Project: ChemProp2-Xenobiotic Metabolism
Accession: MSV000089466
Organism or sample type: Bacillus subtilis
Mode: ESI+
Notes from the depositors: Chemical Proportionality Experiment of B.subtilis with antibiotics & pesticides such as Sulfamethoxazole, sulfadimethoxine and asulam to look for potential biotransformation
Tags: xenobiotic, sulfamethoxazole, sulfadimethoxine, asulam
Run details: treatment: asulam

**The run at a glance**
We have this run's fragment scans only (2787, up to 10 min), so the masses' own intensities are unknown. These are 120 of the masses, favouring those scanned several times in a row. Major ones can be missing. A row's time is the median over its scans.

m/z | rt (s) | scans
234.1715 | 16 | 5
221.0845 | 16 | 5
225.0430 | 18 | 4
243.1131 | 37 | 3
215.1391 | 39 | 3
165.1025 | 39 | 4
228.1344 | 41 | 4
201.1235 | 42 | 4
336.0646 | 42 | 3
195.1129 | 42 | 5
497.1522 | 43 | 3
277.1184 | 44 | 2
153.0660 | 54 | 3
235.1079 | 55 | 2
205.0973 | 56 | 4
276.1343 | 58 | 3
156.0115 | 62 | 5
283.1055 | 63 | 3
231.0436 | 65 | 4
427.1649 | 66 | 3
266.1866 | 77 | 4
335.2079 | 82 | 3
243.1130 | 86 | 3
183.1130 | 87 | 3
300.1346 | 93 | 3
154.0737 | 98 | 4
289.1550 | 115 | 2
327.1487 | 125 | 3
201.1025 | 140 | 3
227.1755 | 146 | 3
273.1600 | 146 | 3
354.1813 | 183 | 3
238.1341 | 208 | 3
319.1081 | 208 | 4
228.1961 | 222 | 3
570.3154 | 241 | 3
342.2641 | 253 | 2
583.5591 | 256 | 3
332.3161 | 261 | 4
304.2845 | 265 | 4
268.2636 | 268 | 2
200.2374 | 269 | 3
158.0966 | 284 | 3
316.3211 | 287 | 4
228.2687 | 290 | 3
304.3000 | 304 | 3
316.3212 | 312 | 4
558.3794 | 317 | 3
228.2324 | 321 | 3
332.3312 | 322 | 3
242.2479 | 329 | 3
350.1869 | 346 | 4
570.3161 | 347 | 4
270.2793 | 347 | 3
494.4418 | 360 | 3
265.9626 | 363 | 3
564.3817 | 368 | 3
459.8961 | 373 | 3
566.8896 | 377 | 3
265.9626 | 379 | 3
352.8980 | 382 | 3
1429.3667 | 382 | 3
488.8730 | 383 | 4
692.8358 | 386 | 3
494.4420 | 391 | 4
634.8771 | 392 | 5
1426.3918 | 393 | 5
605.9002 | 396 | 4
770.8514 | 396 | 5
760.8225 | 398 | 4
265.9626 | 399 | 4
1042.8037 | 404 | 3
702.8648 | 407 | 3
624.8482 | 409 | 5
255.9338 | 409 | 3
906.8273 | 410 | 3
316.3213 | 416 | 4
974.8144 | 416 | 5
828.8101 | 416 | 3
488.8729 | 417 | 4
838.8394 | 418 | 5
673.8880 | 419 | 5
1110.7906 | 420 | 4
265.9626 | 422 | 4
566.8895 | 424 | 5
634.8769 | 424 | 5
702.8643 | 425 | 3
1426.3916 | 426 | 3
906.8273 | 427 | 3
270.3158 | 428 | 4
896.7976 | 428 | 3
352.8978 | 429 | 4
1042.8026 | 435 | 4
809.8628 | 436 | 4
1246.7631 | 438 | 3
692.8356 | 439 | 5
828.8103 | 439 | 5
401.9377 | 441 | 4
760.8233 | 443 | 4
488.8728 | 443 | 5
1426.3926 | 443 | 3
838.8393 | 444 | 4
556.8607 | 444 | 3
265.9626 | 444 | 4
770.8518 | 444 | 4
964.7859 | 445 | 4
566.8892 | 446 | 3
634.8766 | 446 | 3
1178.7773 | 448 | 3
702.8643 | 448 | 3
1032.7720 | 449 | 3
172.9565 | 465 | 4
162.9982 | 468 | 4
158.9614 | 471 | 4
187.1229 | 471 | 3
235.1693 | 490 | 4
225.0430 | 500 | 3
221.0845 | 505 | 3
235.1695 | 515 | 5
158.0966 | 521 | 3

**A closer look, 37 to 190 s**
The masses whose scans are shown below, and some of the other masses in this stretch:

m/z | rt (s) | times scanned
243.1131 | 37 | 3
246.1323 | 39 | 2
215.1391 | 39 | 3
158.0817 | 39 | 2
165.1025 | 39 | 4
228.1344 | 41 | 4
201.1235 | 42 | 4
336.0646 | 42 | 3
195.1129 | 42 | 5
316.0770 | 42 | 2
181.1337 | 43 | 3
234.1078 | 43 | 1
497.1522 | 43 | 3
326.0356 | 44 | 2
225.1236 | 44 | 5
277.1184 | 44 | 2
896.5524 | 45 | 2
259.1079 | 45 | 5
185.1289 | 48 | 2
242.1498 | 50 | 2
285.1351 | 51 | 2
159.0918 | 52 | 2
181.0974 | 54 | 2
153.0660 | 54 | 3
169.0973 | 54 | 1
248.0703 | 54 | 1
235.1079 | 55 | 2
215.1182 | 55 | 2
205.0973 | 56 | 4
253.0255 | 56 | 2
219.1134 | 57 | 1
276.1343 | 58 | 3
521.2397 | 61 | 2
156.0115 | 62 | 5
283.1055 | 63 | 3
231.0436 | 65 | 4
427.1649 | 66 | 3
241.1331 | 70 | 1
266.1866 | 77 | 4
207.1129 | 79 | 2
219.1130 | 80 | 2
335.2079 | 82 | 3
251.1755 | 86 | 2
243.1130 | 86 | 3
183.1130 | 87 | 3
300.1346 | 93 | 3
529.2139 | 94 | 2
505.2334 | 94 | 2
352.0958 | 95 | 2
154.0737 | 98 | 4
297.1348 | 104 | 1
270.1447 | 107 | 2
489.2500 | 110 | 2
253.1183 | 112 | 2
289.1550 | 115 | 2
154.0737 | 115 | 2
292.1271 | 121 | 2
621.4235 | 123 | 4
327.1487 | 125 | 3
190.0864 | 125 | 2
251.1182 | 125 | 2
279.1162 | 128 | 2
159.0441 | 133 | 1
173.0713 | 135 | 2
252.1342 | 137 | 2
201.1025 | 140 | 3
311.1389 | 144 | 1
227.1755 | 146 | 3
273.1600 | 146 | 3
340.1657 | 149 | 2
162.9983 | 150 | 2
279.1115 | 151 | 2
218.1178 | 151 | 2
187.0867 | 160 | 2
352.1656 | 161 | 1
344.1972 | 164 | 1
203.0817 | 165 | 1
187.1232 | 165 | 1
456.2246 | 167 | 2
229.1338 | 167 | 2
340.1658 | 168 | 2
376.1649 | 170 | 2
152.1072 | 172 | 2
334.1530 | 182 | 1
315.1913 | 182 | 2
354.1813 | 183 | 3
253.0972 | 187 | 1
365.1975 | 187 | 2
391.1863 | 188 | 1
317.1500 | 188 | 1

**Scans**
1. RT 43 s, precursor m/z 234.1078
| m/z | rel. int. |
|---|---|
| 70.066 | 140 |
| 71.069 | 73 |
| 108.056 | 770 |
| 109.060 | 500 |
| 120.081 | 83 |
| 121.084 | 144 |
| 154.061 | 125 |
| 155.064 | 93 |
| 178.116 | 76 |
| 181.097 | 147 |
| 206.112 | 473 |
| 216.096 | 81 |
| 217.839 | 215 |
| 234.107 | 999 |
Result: By mass alone: 120.081 C8H10N+, 108.056 C5H6N3+, 70.066 C4H8N+. Possible markers: 70.066 (proline immonium).

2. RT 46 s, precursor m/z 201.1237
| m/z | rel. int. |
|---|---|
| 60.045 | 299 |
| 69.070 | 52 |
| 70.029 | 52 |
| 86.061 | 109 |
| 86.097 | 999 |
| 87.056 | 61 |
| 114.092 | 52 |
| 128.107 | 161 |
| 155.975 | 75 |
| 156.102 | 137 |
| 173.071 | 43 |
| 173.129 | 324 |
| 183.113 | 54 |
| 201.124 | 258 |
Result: Fragments: 173.129 C8H17N2O2+, 156.102 C8H14NO2+, 128.107 C7H14NO+, 86.097 C5H12N+, 86.061 C4H8NO+, 60.045 C2H6NO+. Ion formula C9H17N2O3+; adduct and structure open. (p = 1.00)

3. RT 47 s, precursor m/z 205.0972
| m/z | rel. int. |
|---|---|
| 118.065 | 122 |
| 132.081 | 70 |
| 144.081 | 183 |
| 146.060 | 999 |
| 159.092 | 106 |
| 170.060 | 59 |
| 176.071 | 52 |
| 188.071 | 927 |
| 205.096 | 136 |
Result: Assigned product ions: 188.071 C11H10NO2+, 146.060 C9H8NO+. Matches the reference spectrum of Tryptophan. Formula C11H12N2O2, ion [M+H]+, structure NC(Cc1c[nH]c2ccccc12)C(=O)O. The spectrum does not separate it from O=C(O)CNCc1c[nH]c2ccccc12.

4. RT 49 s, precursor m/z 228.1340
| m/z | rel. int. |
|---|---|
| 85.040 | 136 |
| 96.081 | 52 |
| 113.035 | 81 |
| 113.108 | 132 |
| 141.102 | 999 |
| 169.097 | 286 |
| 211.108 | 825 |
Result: C10H18N3O3+; most likely C10H17N3O3 as [M+H]+. No structure assigned. (p = 0.90).
Ranked candidates for C10H17N3O3 [M+H]+:
  Cordycedipeptide A, CCC(C)C1NC(=O)C(CC(N)=O)NC1=O, p=39%
  CC(C)CC1NC(=O)C(CC(N)=O)NC1=O, p=20%
  not listed, p=41%

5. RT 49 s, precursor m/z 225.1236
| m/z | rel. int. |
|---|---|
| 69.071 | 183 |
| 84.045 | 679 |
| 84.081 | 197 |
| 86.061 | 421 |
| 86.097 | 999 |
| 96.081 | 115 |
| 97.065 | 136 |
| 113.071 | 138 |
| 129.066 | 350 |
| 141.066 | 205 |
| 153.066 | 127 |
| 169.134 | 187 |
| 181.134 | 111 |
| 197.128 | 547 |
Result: Peaks explained: 86.097 C5H12N+, 84.045 C4H6NO+. Ion formula C11H17N2O3+; adduct and structure open. (p = 0.97)

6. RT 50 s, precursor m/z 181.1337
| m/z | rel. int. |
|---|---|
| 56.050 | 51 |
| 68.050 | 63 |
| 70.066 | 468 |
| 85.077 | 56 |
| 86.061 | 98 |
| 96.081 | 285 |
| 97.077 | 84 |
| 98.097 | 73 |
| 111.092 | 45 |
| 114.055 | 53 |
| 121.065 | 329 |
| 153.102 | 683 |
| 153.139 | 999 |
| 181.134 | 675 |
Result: Assigned ions: 153.139 C9H17N2+, 153.102 C8H13N2O+, 121.065 C8H9O+, 96.081 C6H10N+, 86.061 C4H8NO+, 70.066 C4H8N+. Ion formula C10H17N2O+; adduct and structure open. (p = 1.00)

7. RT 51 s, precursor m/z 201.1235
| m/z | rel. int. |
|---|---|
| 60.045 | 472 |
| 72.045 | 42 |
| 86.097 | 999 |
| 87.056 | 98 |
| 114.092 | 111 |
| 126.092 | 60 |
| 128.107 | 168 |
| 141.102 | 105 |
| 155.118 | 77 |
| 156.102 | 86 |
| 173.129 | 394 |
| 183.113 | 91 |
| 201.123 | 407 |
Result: Peaks explained: 173.129 C8H17N2O2+, 141.102 C7H13N2O+, 128.107 C7H14NO+, 114.092 C6H12NO+, 86.097 C5H12N+, 60.045 C2H6NO+. C9H17N2O3+; most likely C9H16N2O3 as [M+H]+. No structure assigned. (p = 0.90) Class: Carboxylic acids and derivatives.

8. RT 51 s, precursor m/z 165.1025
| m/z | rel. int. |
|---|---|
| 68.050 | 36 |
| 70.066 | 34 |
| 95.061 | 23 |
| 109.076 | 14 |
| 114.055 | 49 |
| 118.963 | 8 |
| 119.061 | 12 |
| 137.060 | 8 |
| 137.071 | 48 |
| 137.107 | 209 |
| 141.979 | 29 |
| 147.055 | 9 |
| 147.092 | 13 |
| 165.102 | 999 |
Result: Fragments: 137.107 C8H13N2+, 137.071 C7H9N2O+, 70.066 C4H8N+, 68.050 C4H6N+. Ion formula C9H13N2O+; adduct and structure open. (p = 0.94)

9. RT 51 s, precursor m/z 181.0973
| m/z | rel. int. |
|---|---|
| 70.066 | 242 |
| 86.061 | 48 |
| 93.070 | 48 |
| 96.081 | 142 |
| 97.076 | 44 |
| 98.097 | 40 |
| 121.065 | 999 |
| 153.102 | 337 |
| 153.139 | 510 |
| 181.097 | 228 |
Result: Peaks explained: 153.102 C8H13N2O+, 121.065 C8H9O+. Ion formula C9H13N2O2+; adduct and structure open. (p = 1.00)

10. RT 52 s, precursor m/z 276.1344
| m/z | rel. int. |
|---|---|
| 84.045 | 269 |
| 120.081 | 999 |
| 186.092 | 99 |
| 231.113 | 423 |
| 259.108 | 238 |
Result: Assigned product ions: 259.108 C14H15N2O3+, 231.113 C13H15N2O2+, 186.092 C12H12NO+, 120.081 C8H10N+, 84.045 C4H6NO+. Ion formula C14H18N3O3+; adduct and structure open. (p = 1.00)

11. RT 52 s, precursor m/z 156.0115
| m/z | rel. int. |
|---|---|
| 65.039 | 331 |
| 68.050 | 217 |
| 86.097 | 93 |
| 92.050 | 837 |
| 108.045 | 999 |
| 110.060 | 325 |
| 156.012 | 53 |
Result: Fragments: 108.045 C6H6NO+, 92.050 C6H6N+, 68.050 C4H6N+, 65.039 C5H5+. Best structure, with high confidence: Sulfanilic acid, Nc1ccc(S(=O)(=O)O)cc1 (C6H7NO3S, [M+H-H2O]+). (p = 0.99).
Ranked candidates for C6H7NO3S [M+H-H2O]+:
  Sulfanilic acid, Nc1ccc(S(=O)(=O)O)cc1, p=99%
  not listed, p=1%

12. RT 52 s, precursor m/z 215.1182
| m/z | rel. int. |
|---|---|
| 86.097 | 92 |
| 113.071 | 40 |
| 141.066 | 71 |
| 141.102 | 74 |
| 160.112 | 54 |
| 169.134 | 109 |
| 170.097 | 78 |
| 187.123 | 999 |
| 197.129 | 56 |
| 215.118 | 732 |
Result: Fragments: 187.123 C12H15N2+, 170.097 C12H12N+, 160.112 C11H14N+, 113.071 C5H9N2O+. Ion formula C13H15N2O+; adduct and structure open. (p = 0.99)

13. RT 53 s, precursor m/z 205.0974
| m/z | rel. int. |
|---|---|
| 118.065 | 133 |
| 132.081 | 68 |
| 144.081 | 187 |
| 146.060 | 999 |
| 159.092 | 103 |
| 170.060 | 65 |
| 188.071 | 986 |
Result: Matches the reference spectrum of Tryptophan. Formula C11H12N2O2, ion [M+H]+, structure NC(Cc1c[nH]c2ccccc12)C(=O)O. The spectrum does not separate it from O=C(O)CNCc1c[nH]c2ccccc12.

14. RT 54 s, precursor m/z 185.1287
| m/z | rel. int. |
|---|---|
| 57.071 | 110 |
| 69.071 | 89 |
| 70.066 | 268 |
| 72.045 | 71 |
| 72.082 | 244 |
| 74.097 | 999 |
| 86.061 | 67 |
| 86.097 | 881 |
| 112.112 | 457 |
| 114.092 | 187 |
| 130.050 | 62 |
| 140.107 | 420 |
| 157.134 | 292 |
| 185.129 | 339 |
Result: Fragments: 112.112 C7H14N+, 86.097 C5H12N+, 74.097 C4H12N+. Ion formula C9H17N2O2+; adduct and structure open. (p = 1.00) Class: Carboxylic acids and derivatives.

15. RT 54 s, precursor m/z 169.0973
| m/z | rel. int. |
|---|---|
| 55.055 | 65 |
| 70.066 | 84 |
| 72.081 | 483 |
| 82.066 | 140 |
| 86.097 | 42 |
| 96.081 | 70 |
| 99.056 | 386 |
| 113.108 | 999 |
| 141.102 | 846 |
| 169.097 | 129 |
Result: Fragments: 141.102 C7H13N2O+, 113.108 C6H13N2+, 99.056 C4H7N2O+, 72.081 C4H10N+. Ion formula C8H13N2O2+; adduct and structure open. (p = 1.00).
Ranked candidates for C8H12N2O2 [M+H]+:
  Cyclo-(dehydroAla-l-Val), C=C1NC(=O)C(C(C)C)NC1=O, p=35%
  3-(2-methylpropylidene)piperazine-2,5-dione, CC(C)C=C1NC(=O)CNC1=O, p=5%
  Cyclo(-Ala-Pro), CC1N=C(O)C2CCCN2C1=O, p=3%
  not listed, p=57%

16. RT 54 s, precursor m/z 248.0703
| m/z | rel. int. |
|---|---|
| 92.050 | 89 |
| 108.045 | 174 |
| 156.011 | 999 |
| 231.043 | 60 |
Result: Fragments: 156.011 C6H6NO2S+, 108.045 C6H6NO+, 92.050 C6H6N+. Best structure, with high confidence: Asulam, COC(=O)NS(=O)(=O)c1ccc(N)cc1 (C8H10N2O4S, [M+NH4]+). (p = 0.97).
Ranked candidates for C8H10N2O4S [M+NH4]+:
  Asulam, COC(=O)NS(=O)(=O)c1ccc(N)cc1, p=97%
  not listed, p=3%

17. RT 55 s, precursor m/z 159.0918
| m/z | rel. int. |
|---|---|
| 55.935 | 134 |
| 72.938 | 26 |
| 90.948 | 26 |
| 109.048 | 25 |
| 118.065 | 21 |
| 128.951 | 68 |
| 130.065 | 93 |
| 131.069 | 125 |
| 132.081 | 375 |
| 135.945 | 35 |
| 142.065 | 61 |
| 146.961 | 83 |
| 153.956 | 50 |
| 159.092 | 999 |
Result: Assigned product ions: 142.065 C10H8N+, 132.081 C9H10N+, 130.065 C9H8N+, 118.065 C8H8N+. C10H11N2+; most likely C10H10N2 as [M+H]+. No structure assigned. (p = 0.95)

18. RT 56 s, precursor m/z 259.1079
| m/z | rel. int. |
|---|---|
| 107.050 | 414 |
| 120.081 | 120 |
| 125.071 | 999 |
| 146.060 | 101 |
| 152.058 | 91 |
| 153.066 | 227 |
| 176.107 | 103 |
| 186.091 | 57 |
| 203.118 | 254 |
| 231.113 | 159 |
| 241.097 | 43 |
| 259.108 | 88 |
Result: Fragments: 125.071 C6H9N2O+, 107.050 C7H7O+. Ion formula C14H15N2O3+; adduct and structure open. (p = 0.99)

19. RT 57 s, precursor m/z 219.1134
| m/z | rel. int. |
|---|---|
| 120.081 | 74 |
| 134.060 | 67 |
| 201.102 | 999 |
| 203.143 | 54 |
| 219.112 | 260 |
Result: Peaks explained: 201.102 C12H13N2O+, 134.060 C8H8NO+, 120.081 C8H10N+. Ion formula C12H15N2O2+; adduct and structure open. (p = 0.99)

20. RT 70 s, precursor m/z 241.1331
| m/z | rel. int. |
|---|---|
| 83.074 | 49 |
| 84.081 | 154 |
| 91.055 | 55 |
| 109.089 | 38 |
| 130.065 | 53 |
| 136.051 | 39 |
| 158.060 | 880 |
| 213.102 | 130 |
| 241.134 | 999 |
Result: Neutral losses: C2H4 to 213.102. Assigned ions: 213.102 C13H13N2O+, 158.060 C10H8NO+, 130.065 C9H8N+, 91.055 C7H7+, 84.081 C5H10N+. C15H17N2O+; most likely C15H16N2O as [M+H]+. No structure assigned. (p = 0.72)

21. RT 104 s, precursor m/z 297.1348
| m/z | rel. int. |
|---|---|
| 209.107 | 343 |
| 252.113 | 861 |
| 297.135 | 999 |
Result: Peaks explained: 252.113 C15H14N3O+, 209.107 C14H13N2+. Best ion formula, uncertain: C16H17N4O2+. (p = 0.67)

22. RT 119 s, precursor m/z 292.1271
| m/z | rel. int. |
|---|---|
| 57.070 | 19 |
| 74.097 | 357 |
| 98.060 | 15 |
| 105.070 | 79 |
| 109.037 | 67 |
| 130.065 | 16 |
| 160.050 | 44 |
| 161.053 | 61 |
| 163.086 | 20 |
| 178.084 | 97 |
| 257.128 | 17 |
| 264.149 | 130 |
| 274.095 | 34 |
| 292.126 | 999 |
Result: Ion formula C12H19N3NaO4+; adduct and structure open. Another ion of the same compound would help confirm this. (p = 0.92)

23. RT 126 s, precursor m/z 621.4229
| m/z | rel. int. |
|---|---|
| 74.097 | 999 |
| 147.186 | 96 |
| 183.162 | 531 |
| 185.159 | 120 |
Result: By mass alone: 74.097 C4H12N+. Formula candidates: C33H57N4O7+ 0.12.

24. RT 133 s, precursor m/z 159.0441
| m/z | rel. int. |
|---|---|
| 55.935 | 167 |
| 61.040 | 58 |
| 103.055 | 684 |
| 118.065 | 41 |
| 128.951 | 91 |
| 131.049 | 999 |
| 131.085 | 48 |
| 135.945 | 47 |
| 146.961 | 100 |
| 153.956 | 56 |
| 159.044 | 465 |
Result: Fragment formulas: 131.049 C9H7O+, 103.055 C8H7+. Ion formula C10H7O2+; adduct and structure open. (p = 1.00).
Ranked candidates for C10H6O2 [M+H]+:
  1,2-Naphthoquinone, O=C1C=Cc2ccccc2C1=O, p=21%
  1,4-Naphthoquinone, O=C1C=CC(=O)c2ccccc21, p=7%
  3-methylideneindene-1,2-dione, C=C1C(=O)C(=O)c2ccccc21, p=5%
  not listed, p=67%

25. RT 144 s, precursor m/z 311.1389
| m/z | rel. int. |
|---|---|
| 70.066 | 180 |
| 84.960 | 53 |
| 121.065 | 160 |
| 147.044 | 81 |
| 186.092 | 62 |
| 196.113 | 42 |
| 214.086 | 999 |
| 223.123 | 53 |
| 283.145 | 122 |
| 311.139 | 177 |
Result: Best ion formula, uncertain: C18H19N2O3+. Another ion of the same compound would help confirm this. (p = 0.62)

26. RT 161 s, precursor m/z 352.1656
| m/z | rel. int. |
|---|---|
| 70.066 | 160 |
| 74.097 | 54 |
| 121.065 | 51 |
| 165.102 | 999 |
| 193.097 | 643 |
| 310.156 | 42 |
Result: Best ion formula, uncertain: C20H22N3O3+. Another ion of the same compound would help confirm this. (p = 0.64)

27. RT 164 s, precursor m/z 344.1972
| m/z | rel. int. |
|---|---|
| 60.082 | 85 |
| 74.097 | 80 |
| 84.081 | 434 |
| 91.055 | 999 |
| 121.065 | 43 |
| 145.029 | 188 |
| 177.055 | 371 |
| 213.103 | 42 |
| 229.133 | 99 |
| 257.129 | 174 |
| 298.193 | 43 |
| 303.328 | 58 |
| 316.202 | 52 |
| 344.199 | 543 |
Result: Peaks explained: 257.129 C15H17N2O2+, 177.055 C10H9O3+, 145.029 C9H5O2+, 91.055 C7H7+, 84.081 C5H10N+, 60.082 C3H10N+. Ion formula C19H26N3O3+; adduct and structure open. (p = 0.93)

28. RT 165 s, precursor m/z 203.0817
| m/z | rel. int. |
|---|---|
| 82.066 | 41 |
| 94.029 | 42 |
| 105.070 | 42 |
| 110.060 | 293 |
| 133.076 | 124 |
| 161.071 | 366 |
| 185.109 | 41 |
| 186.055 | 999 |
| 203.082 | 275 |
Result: Fragments: 186.055 C11H8NO2+, 161.071 C9H9N2O+, 133.076 C8H9N2+, 110.060 C6H8NO+. Best ion formula, uncertain: C11H11N2O2+. (p = 0.83)

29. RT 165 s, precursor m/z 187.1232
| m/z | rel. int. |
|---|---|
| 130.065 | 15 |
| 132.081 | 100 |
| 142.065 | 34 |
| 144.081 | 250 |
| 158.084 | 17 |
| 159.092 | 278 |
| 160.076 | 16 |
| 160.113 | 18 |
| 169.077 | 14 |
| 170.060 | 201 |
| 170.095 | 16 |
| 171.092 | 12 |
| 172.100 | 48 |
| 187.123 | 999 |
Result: Assigned ions: 159.092 C10H11N2+, 144.081 C10H10N+, 132.081 C9H10N+. Ion formula C12H15N2+; adduct and structure open. (p = 0.99)

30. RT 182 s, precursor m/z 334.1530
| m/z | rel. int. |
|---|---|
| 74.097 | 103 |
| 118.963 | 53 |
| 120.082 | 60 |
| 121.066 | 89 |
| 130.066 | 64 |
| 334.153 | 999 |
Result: Ion formula C18H21N3NaO2+; adduct and structure open. Another ion of the same compound would help confirm this. (p = 0.96)

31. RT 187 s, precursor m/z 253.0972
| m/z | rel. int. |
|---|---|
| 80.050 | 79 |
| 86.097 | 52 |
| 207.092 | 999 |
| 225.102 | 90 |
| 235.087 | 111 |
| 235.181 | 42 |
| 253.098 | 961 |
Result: Assigned product ions: 235.087 C15H11N2O+, 225.102 C14H13N2O+, 207.092 C14H11N2+. C15H13N2O2+; most likely C15H12N2O2 as [M+H]+. No structure assigned. (p = 0.75).
Ranked candidates for C15H12N2O2 [M+H]+:
  4-[(1-methylpyrrol-2-yl)methylidene]isoquinoline-1,3-dione, Cn1cccc1C=C1C(=O)NC(=O)c2ccccc21, p=10%
  phenytoin, O=C1NC(=O)C(c2ccccc2)(c2ccccc2)N1, p=3%
  not listed, p=87%

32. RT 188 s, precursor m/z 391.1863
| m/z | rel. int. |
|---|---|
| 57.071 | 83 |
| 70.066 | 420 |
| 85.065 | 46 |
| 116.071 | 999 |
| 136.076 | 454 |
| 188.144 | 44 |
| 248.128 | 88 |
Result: Assigned product ions: 136.076 C8H10NO+, 116.071 C5H10NO2+. C20H27N2O6+; most likely C20H26N2O6 as [M+H]+. No structure assigned. (p = 0.99).
Ranked candidates for C20H26N2O6 [M+H]+:
  CC(C)CC(=O)C(=O)NC(Cc1ccc(O)cc1)C(=O)N1CCCC1C(=O)O (in silico), p=14%
  CCC(C)C(=O)C(=O)NC(Cc1ccc(O)cc1)C(=O)N1CCCC1C(=O)O (in silico), p=7%
  not listed, p=79%

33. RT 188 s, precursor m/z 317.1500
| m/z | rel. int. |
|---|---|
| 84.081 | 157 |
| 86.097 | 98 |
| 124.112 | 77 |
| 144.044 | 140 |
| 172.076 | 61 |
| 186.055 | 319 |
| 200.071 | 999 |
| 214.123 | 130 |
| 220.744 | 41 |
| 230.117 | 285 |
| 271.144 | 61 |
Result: C17H21N2O4+; most likely C17H20N2O4 as [M+H]+. No structure assigned. (p = 0.70)

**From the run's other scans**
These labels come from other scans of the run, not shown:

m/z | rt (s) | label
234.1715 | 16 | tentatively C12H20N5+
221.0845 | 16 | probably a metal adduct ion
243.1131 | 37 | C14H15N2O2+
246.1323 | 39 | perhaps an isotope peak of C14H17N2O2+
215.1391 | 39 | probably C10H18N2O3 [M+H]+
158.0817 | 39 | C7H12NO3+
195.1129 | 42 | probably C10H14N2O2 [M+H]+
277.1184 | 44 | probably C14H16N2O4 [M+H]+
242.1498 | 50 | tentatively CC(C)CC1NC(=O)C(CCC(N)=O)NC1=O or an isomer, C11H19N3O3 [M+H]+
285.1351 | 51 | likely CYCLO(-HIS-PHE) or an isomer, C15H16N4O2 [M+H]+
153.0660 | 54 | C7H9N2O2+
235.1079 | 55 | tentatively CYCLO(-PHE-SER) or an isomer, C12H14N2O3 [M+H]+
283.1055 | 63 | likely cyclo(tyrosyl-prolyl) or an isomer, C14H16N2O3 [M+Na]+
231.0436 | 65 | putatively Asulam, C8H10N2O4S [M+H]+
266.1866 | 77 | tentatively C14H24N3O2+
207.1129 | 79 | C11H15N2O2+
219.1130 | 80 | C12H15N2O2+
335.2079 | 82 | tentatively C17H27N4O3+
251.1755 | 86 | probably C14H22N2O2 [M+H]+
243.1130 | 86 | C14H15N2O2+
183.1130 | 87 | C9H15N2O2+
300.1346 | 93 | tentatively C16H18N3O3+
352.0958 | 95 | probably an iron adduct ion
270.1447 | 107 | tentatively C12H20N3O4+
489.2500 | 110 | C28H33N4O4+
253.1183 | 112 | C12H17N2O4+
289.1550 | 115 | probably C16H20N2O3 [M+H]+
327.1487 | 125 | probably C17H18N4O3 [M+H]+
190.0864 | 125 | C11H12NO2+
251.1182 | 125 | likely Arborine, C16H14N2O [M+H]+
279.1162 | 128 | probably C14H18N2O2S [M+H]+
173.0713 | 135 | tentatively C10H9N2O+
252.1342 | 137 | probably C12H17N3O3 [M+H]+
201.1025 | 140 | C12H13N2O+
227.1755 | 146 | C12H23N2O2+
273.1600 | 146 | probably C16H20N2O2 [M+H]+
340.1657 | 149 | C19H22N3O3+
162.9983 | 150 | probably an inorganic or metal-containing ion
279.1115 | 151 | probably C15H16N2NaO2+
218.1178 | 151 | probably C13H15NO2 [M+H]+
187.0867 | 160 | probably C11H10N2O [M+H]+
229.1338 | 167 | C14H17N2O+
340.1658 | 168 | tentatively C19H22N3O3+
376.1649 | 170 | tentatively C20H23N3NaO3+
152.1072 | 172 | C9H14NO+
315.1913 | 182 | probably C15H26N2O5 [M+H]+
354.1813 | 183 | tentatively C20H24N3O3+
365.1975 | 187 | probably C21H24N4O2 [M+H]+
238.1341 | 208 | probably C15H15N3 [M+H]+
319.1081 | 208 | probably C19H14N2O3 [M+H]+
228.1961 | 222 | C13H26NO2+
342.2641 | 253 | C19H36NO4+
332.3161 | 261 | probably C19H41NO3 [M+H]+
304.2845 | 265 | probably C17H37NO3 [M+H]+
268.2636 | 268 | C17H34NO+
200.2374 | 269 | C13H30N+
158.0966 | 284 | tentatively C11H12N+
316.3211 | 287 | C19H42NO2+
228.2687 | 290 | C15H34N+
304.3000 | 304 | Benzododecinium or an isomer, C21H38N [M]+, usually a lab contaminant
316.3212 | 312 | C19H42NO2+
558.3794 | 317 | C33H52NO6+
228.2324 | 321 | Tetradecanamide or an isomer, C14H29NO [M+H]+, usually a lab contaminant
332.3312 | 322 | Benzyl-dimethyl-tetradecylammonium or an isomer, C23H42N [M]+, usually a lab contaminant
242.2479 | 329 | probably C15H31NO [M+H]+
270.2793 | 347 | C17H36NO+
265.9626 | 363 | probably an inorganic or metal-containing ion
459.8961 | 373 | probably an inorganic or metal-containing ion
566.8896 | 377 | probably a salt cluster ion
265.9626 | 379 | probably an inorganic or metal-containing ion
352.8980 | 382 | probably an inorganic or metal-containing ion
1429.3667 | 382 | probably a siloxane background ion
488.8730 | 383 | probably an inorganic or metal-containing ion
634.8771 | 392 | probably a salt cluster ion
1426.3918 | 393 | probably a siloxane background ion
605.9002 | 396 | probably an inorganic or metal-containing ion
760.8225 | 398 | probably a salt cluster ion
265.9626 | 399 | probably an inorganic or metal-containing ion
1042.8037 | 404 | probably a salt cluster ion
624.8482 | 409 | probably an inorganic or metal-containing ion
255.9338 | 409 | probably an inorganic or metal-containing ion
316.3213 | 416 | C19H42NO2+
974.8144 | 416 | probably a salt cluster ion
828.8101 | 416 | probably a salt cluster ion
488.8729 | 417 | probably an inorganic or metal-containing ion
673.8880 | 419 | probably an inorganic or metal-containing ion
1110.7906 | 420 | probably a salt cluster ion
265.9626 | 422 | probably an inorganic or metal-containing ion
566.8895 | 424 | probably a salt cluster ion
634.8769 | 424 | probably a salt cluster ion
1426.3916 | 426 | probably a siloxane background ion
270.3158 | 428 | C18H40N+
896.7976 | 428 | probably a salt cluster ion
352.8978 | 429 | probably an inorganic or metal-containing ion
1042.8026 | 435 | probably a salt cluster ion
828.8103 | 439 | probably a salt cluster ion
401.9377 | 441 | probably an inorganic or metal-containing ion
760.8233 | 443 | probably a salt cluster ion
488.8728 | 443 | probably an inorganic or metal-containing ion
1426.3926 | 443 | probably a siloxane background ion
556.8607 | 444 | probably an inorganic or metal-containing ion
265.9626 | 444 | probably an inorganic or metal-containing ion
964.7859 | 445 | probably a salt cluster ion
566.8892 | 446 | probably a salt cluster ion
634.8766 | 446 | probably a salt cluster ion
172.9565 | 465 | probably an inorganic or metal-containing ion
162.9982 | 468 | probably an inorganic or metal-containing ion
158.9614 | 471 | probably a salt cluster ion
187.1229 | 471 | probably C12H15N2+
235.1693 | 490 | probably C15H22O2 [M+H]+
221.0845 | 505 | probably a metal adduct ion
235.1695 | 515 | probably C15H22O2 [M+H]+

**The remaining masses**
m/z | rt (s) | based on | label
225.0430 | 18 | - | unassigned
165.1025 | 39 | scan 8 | C9H13N2O+
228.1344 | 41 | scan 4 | probably C10H17N3O3 [M+H]+
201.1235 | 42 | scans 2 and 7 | probably C9H16N2O3 [M+H]+
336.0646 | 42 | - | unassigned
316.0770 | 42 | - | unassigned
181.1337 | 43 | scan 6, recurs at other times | C10H17N2O+ (perhaps background, or a peak's tail)
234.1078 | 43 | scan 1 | unassigned
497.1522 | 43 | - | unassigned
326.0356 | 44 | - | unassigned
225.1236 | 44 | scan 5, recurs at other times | C11H17N2O3+ (perhaps background, or a peak's tail)
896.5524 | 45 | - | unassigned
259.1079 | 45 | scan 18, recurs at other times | C14H15N2O3+ (perhaps background, or a peak's tail)
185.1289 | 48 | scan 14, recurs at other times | C9H17N2O2+ (perhaps background, or a peak's tail)
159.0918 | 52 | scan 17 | probably C10H10N2 [M+H]+
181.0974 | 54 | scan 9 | C9H13N2O2+
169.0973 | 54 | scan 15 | C8H13N2O2+
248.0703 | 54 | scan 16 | Asulam, C8H10N2O4S [M+NH4]+
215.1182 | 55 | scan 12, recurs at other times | C13H15N2O+ (perhaps background, or a peak's tail)
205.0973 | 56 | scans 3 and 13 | putatively Tryptophan or an isomer, C11H12N2O2 [M+H]+
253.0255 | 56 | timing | probably [M+Na]+ of the molecule that gives 248.0703 (Asulam)
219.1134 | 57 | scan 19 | C12H15N2O2+
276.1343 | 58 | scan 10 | C14H18N3O3+
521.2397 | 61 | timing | probably [2M+H]+ of the molecule that gives 283.1055 (likely cyclo(tyrosyl-prolyl) or an isomer)
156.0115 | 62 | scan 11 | Sulfanilic acid, C6H7NO3S [M+H-H2O]+, usually a lab contaminant
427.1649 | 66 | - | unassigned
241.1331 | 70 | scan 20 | probably C15H16N2O [M+H]+
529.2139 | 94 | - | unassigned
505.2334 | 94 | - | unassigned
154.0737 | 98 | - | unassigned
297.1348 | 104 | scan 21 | tentatively C16H17N4O2+
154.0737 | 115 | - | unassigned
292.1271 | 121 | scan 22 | probably C12H19N3NaO4+
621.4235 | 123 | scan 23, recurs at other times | unassigned (perhaps background, or a peak's tail)
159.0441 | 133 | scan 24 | C10H7O2+
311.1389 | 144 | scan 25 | tentatively C18H19N2O3+
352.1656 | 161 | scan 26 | tentatively C20H22N3O3+
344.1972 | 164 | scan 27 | C19H26N3O3+
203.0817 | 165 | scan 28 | tentatively C11H11N2O2+
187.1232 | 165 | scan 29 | C12H15N2+
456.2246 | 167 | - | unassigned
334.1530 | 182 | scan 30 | probably C18H21N3NaO2+
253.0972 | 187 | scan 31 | probably C15H12N2O2 [M+H]+
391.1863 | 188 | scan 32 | probably C20H26N2O6 [M+H]+
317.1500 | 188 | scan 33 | probably C17H20N2O4 [M+H]+
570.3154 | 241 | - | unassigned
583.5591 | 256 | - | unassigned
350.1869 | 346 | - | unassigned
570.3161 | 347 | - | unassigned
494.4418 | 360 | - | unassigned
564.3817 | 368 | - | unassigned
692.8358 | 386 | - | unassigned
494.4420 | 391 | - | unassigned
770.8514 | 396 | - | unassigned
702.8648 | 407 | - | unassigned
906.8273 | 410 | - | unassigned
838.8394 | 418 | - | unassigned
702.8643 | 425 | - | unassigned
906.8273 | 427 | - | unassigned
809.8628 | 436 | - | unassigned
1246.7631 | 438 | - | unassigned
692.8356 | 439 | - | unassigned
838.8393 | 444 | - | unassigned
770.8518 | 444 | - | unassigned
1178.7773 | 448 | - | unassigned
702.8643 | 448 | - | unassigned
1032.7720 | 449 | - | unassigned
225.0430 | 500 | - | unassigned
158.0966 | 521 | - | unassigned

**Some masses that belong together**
- At 54 s, 2 masses probably come from one molecule, Asulam (C8H10N2O4S): 248.0703 [M+NH4]+ and 253.0255 [M+Na]+.
- At 63 s, 2 masses probably come from one molecule, likely cyclo(tyrosyl-prolyl) or an isomer (C14H16N2O3): 283.1055 [M+Na]+ and 521.2397 [2M+H]+.